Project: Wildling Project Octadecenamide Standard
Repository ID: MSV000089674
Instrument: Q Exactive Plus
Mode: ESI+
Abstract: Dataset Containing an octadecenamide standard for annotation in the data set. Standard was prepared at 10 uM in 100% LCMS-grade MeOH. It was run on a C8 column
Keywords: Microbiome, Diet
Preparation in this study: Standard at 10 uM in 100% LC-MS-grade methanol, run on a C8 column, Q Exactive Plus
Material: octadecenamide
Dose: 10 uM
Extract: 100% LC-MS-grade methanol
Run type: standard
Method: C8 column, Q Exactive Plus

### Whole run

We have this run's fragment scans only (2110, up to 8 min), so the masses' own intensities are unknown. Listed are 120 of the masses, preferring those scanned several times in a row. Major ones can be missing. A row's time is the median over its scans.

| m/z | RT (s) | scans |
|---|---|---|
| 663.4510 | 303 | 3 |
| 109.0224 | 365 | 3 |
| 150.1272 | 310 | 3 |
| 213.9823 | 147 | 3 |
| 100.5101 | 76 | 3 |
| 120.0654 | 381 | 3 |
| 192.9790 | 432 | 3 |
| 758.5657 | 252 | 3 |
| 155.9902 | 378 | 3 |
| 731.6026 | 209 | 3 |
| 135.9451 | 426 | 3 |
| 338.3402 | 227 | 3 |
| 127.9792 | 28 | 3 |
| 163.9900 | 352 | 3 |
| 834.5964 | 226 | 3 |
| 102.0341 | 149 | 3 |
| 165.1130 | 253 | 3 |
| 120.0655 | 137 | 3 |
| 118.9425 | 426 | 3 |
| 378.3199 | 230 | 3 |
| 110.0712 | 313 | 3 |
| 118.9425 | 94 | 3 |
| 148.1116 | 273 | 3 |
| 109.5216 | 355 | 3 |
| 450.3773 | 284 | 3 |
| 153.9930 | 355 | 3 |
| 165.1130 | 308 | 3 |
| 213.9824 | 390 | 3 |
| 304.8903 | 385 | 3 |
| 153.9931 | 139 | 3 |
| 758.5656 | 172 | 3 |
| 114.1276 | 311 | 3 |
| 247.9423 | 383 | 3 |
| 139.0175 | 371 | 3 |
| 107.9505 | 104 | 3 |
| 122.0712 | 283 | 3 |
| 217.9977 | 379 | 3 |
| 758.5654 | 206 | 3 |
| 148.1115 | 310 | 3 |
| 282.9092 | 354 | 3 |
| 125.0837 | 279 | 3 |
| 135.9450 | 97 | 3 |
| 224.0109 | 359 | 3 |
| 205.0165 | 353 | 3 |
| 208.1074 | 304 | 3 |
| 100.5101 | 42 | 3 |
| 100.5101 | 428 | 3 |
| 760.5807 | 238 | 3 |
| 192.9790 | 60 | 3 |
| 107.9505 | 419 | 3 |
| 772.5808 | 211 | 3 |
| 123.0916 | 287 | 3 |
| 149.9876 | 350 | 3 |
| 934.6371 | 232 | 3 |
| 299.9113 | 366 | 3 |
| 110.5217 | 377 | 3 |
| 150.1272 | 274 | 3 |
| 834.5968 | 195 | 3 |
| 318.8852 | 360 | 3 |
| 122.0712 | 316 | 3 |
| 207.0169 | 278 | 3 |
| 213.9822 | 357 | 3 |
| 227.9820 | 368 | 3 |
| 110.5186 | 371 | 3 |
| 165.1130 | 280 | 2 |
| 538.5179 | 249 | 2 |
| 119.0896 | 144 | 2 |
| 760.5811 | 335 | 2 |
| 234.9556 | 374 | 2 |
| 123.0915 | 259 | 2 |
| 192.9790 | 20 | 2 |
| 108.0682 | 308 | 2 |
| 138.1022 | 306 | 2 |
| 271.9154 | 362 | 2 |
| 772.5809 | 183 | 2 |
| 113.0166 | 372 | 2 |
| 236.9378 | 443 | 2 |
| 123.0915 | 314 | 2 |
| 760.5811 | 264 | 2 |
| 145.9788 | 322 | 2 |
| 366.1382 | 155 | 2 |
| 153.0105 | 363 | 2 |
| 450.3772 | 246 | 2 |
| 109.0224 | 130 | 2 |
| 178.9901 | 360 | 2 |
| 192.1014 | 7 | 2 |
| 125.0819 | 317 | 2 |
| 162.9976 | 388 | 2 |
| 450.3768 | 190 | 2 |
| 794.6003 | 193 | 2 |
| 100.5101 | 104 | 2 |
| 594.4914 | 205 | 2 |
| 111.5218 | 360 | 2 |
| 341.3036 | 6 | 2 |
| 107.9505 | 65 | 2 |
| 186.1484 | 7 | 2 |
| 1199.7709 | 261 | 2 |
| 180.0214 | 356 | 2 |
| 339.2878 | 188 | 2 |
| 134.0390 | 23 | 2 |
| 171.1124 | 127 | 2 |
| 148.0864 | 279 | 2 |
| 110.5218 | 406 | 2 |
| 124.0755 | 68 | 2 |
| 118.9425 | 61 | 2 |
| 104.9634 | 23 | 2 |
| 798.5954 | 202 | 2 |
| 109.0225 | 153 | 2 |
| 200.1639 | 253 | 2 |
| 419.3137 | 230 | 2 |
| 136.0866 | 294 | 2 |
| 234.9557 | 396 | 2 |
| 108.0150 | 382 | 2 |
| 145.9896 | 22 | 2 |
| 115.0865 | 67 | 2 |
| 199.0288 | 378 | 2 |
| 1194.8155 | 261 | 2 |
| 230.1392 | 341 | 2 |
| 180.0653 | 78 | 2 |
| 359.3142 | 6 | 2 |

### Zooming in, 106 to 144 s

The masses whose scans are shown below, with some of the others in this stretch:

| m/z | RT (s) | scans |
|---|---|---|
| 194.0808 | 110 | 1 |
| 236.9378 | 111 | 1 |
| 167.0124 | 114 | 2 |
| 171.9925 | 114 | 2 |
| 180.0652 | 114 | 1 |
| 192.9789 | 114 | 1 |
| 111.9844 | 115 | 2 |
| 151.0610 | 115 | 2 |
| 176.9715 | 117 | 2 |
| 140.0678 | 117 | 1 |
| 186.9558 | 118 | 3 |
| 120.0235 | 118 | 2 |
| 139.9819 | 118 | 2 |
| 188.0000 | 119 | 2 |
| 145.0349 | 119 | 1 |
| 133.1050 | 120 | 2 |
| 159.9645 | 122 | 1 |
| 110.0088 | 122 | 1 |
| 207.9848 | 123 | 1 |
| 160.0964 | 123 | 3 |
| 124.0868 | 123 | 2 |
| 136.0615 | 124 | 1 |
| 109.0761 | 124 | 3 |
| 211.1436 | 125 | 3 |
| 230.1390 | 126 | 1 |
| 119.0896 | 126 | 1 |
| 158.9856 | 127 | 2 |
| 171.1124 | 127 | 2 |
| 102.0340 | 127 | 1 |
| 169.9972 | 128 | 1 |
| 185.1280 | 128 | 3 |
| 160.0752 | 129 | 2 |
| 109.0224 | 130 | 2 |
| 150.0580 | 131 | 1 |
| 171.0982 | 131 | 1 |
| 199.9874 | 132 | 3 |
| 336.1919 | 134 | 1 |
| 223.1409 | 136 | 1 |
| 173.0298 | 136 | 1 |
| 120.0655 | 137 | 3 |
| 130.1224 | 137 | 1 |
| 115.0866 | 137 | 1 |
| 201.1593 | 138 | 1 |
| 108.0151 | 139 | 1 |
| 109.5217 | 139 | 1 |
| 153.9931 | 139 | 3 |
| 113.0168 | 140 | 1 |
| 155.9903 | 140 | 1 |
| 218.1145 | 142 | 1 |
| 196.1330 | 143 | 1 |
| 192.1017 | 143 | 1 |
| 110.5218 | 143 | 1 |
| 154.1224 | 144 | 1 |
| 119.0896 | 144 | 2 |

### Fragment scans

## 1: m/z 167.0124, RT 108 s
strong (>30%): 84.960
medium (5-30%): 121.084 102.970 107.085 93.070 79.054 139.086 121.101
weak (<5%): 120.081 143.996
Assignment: Probably not a sample metabolite as such: calcium adduct ion, CaC5H7N2O2+.

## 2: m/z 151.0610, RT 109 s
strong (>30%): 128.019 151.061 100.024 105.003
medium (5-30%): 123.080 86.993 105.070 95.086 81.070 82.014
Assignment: Ion C6H7N4O+, likely [M+H]+ of C6H6N4O; structure open. Some main peaks are unassigned, so the spectrum may be mixed.

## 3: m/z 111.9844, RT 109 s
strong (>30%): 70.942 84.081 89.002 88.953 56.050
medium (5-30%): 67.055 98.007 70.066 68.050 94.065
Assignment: Formula: undetermined. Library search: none.

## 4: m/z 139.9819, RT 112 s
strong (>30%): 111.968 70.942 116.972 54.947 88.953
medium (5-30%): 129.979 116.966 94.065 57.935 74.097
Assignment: Likely inorganic or metal-containing ion.

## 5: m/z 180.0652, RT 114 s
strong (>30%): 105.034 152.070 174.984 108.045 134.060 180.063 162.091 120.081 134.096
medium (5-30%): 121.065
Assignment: Composition C9H10NO3+; not identified further.

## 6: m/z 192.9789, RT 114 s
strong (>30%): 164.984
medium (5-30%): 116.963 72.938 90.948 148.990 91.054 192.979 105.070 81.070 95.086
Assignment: Probably not a sample metabolite as such: iron adduct ion, FeC4H9O5+.

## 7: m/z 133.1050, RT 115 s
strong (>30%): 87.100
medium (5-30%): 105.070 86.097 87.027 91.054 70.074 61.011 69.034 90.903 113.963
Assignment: Mass differences fit CH2O2 to 87.100. Formula: undetermined. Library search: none.

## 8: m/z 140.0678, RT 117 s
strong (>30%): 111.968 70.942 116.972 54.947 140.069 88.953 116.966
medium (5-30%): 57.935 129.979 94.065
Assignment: Ion formula probably C5H11NNaO2+. The call may need more than this one scan. Some main peaks are unassigned, so the spectrum may be mixed.

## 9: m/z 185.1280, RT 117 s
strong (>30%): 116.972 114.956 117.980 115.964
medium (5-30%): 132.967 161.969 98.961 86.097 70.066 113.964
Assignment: Ion formula probably C9H17N2O2+. The call may need more than this one scan. Some main peaks are unassigned, so the spectrum may be mixed.

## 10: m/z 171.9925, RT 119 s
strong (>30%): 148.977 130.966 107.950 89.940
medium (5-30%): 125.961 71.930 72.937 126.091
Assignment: Likely inorganic or metal-containing ion.

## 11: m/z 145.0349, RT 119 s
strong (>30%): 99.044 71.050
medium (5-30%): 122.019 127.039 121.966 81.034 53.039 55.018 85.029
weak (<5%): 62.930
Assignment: Formula: undetermined. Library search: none.

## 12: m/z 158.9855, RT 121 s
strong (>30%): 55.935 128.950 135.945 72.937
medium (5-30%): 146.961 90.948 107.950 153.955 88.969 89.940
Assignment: Likely inorganic or metal-containing ion.

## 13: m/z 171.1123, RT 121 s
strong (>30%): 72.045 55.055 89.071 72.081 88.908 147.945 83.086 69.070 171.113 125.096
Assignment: Ion formula probably C8H15N2O2+.
Candidates for C8H14N2O2 [M+H]+, with the chance of each:
2-methyl-5-propan-2-yl-2,5-dihydropyrazine-3,6-diol, CC1N=C(O)C(C(C)C)N=C1O 10%
something else 90%

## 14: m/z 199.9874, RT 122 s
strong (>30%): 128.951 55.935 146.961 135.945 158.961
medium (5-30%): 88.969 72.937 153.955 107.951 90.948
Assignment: Likely inorganic or metal-containing ion.

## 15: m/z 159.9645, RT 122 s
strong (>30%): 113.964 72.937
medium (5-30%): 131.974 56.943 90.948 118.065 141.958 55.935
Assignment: Likely inorganic or metal-containing ion.

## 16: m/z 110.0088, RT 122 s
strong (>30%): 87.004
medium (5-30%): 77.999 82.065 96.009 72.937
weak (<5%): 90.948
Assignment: Probably not a sample metabolite as such: magnesium adduct ion, MgC3H4NO2+.

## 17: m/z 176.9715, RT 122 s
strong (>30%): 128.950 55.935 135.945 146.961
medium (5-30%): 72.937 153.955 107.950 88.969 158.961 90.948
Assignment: Likely inorganic or metal-containing ion.

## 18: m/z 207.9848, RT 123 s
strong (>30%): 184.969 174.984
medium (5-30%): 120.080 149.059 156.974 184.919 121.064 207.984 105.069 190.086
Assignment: Likely inorganic or metal-containing ion.

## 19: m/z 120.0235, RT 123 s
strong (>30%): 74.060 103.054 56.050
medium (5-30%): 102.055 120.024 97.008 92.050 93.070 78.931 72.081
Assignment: Low-mass fragments fit 56.050 C3H6N+. Formula: undetermined. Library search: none.

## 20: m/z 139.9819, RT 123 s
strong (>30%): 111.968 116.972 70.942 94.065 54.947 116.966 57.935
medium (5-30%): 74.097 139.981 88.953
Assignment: Likely inorganic or metal-containing ion.

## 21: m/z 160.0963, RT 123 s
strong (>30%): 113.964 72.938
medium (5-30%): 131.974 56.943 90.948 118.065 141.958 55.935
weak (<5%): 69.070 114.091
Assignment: Ion formula probably C7H14NO3+. Some main peaks are unassigned, so the spectrum may be mixed.

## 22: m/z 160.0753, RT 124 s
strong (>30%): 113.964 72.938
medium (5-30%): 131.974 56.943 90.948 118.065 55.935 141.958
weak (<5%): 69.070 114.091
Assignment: Mass differences fit C2H2O to 118.065. Composition C10H10NO+; not identified further. This scan alone may not settle the call. Some main peaks are unassigned, so the spectrum may be mixed.

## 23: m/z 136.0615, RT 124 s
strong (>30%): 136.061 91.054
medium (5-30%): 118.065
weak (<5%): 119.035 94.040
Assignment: Composition C5H6N5+; not identified further.

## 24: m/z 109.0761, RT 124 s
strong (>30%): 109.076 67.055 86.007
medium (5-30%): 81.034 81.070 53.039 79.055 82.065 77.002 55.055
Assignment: Mass differences fit HCN to 82.065. Fragment formulas: 82.065 C5H8N+, 67.055 C5H7+, 53.039 C4H5+. Ion C6H9N2+, likely [M+H]+ of C6H8N2; structure open.

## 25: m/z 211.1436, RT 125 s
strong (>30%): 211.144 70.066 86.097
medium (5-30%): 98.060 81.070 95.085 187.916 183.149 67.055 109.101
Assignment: Mass differences fit CO to 183.149. Assigned product ions: 86.097 C5H12N+, 70.066 C4H8N+. [M+H]+ of C11H18N2O2; a weak lead is Cyclo(proline-leucine), CC(C)CC1NC(=O)C2CCCN2C1=O or something close to it. Likely class: Carboxylic acids and derivatives.

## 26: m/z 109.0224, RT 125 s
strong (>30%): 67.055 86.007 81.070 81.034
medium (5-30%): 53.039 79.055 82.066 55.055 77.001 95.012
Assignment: Formula: undetermined. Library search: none.

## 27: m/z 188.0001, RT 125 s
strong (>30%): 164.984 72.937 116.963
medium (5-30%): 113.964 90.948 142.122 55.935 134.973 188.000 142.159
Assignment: Likely inorganic or metal-containing ion.

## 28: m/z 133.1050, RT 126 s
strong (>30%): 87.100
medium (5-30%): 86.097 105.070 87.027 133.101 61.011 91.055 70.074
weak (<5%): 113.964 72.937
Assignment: Mass differences fit CH2O2 to 87.100. Formula: undetermined. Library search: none.

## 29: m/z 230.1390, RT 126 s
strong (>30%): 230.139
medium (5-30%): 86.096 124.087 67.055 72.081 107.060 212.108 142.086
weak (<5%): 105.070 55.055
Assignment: Ion formula probably C11H20NO4+. The call may need more than this one scan.

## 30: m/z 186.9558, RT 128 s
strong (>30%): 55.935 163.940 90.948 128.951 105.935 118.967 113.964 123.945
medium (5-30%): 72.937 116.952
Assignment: Likely inorganic or metal-containing ion.

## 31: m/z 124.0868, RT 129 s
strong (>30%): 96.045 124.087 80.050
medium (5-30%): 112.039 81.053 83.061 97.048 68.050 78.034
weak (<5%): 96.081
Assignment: Fragment formulas: 83.061 C4H7N2+, 80.050 C5H6N+. Ion C6H10N3+, likely [M+H]+ of C6H9N3; structure open.

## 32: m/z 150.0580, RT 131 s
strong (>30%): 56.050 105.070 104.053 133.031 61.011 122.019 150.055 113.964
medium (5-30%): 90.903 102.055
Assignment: Mass differences fit NH3 to 133.031, CH2O2 to 104.053, CH4S to 102.055. Tentatively Methionine, CSCCC(N)C(=O)O (C5H11NO2S, [M+H]+). Likely class: Carboxylic acids and derivatives.
Candidates for C5H11NO2S [M+H]+, with the chance of each:
Methionine, CSCCC(N)C(=O)O 53%
something else 47%

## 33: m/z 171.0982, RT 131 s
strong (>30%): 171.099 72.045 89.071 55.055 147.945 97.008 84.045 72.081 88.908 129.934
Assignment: Formula: undetermined. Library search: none.

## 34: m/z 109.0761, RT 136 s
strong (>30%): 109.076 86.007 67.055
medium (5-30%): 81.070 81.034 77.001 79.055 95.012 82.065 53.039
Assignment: Mass differences fit HCN to 82.065. Fragment formulas: 82.065 C5H8N+, 67.055 C5H7+, 53.039 C4H5+. Ion C6H9N2+, likely [M+H]+ of C6H8N2; structure open.

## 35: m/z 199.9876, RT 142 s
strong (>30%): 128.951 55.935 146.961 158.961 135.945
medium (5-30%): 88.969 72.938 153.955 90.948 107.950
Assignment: Likely inorganic or metal-containing ion.

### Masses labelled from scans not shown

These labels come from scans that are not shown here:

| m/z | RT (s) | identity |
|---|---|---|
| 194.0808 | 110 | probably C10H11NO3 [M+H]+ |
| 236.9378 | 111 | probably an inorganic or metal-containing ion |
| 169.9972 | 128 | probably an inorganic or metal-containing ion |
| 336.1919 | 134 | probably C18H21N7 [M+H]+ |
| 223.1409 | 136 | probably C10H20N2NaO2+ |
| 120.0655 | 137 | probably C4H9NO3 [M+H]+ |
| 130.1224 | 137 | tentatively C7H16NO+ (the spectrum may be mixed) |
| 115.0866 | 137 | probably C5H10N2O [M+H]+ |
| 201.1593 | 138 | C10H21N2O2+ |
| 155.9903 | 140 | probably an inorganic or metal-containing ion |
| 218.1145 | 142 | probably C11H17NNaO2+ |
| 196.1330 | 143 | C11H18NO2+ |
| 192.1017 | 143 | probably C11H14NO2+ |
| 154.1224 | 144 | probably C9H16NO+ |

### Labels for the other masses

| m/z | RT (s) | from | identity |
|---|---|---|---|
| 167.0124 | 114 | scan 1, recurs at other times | probably a calcium adduct ion (perhaps background, or a peak's tail) |
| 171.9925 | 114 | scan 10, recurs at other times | probably an inorganic or metal-containing ion (perhaps background, or a peak's tail) |
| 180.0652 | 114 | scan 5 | C9H10NO3+ |
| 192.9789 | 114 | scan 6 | probably an iron adduct ion |
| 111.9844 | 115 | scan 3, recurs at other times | unassigned (perhaps background, or a peak's tail) |
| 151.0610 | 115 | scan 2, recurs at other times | probably C6H6N4O [M+H]+ (the spectrum may be mixed) (perhaps background, or a peak's tail) |
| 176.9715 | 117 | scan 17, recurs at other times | probably an inorganic or metal-containing ion (perhaps background, or a peak's tail) |
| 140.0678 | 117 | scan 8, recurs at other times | tentatively C5H11NNaO2+ (the spectrum may be mixed) (perhaps background, or a peak's tail) |
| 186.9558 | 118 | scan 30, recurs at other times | probably an inorganic or metal-containing ion (perhaps background, or a peak's tail) |
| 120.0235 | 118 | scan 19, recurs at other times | unassigned (perhaps background, or a peak's tail) |
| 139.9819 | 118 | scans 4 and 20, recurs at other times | probably an inorganic or metal-containing ion (perhaps background, or a peak's tail) |
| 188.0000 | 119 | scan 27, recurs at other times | probably an inorganic or metal-containing ion (perhaps background, or a peak's tail) |
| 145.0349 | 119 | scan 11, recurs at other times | unassigned (perhaps background, or a peak's tail) |
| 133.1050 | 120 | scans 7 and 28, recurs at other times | unassigned (perhaps background, or a peak's tail) |
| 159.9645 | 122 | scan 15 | probably an inorganic or metal-containing ion |
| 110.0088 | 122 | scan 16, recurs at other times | probably a magnesium adduct ion (perhaps background, or a peak's tail) |
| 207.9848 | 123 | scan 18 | probably an inorganic or metal-containing ion |
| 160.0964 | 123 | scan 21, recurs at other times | tentatively C7H14NO3+ (the spectrum may be mixed) (perhaps background, or a peak's tail) |
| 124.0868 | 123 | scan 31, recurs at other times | probably C6H9N3 [M+H]+ (perhaps background, or a peak's tail) |
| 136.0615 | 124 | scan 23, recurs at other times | probably C5H6N5+ (perhaps background, or a peak's tail) |
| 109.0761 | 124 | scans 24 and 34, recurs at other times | probably C6H8N2 [M+H]+ (perhaps background, or a peak's tail) |
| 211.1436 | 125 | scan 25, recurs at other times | tentatively Cyclo(proline-leucine) or an isomer, C11H18N2O2 [M+H]+ (perhaps background, or a peak's tail) |
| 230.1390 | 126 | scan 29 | tentatively C11H20NO4+ |
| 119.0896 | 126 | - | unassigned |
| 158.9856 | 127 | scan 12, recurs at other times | probably an inorganic or metal-containing ion (perhaps background, or a peak's tail) |
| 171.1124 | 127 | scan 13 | tentatively C8H15N2O2+ |
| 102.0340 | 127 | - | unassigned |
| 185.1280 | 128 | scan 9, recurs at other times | tentatively C9H17N2O2+ (the spectrum may be mixed) (perhaps background, or a peak's tail) |
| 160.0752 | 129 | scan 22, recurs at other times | probably C10H10NO+ (the spectrum may be mixed) (perhaps background, or a peak's tail) |
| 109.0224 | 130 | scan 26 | unassigned |
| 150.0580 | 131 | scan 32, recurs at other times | tentatively Methionine, C5H11NO2S [M+H]+ (perhaps background, or a peak's tail) |
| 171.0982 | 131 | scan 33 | unassigned |
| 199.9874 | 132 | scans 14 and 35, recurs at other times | probably an inorganic or metal-containing ion (perhaps background, or a peak's tail) |
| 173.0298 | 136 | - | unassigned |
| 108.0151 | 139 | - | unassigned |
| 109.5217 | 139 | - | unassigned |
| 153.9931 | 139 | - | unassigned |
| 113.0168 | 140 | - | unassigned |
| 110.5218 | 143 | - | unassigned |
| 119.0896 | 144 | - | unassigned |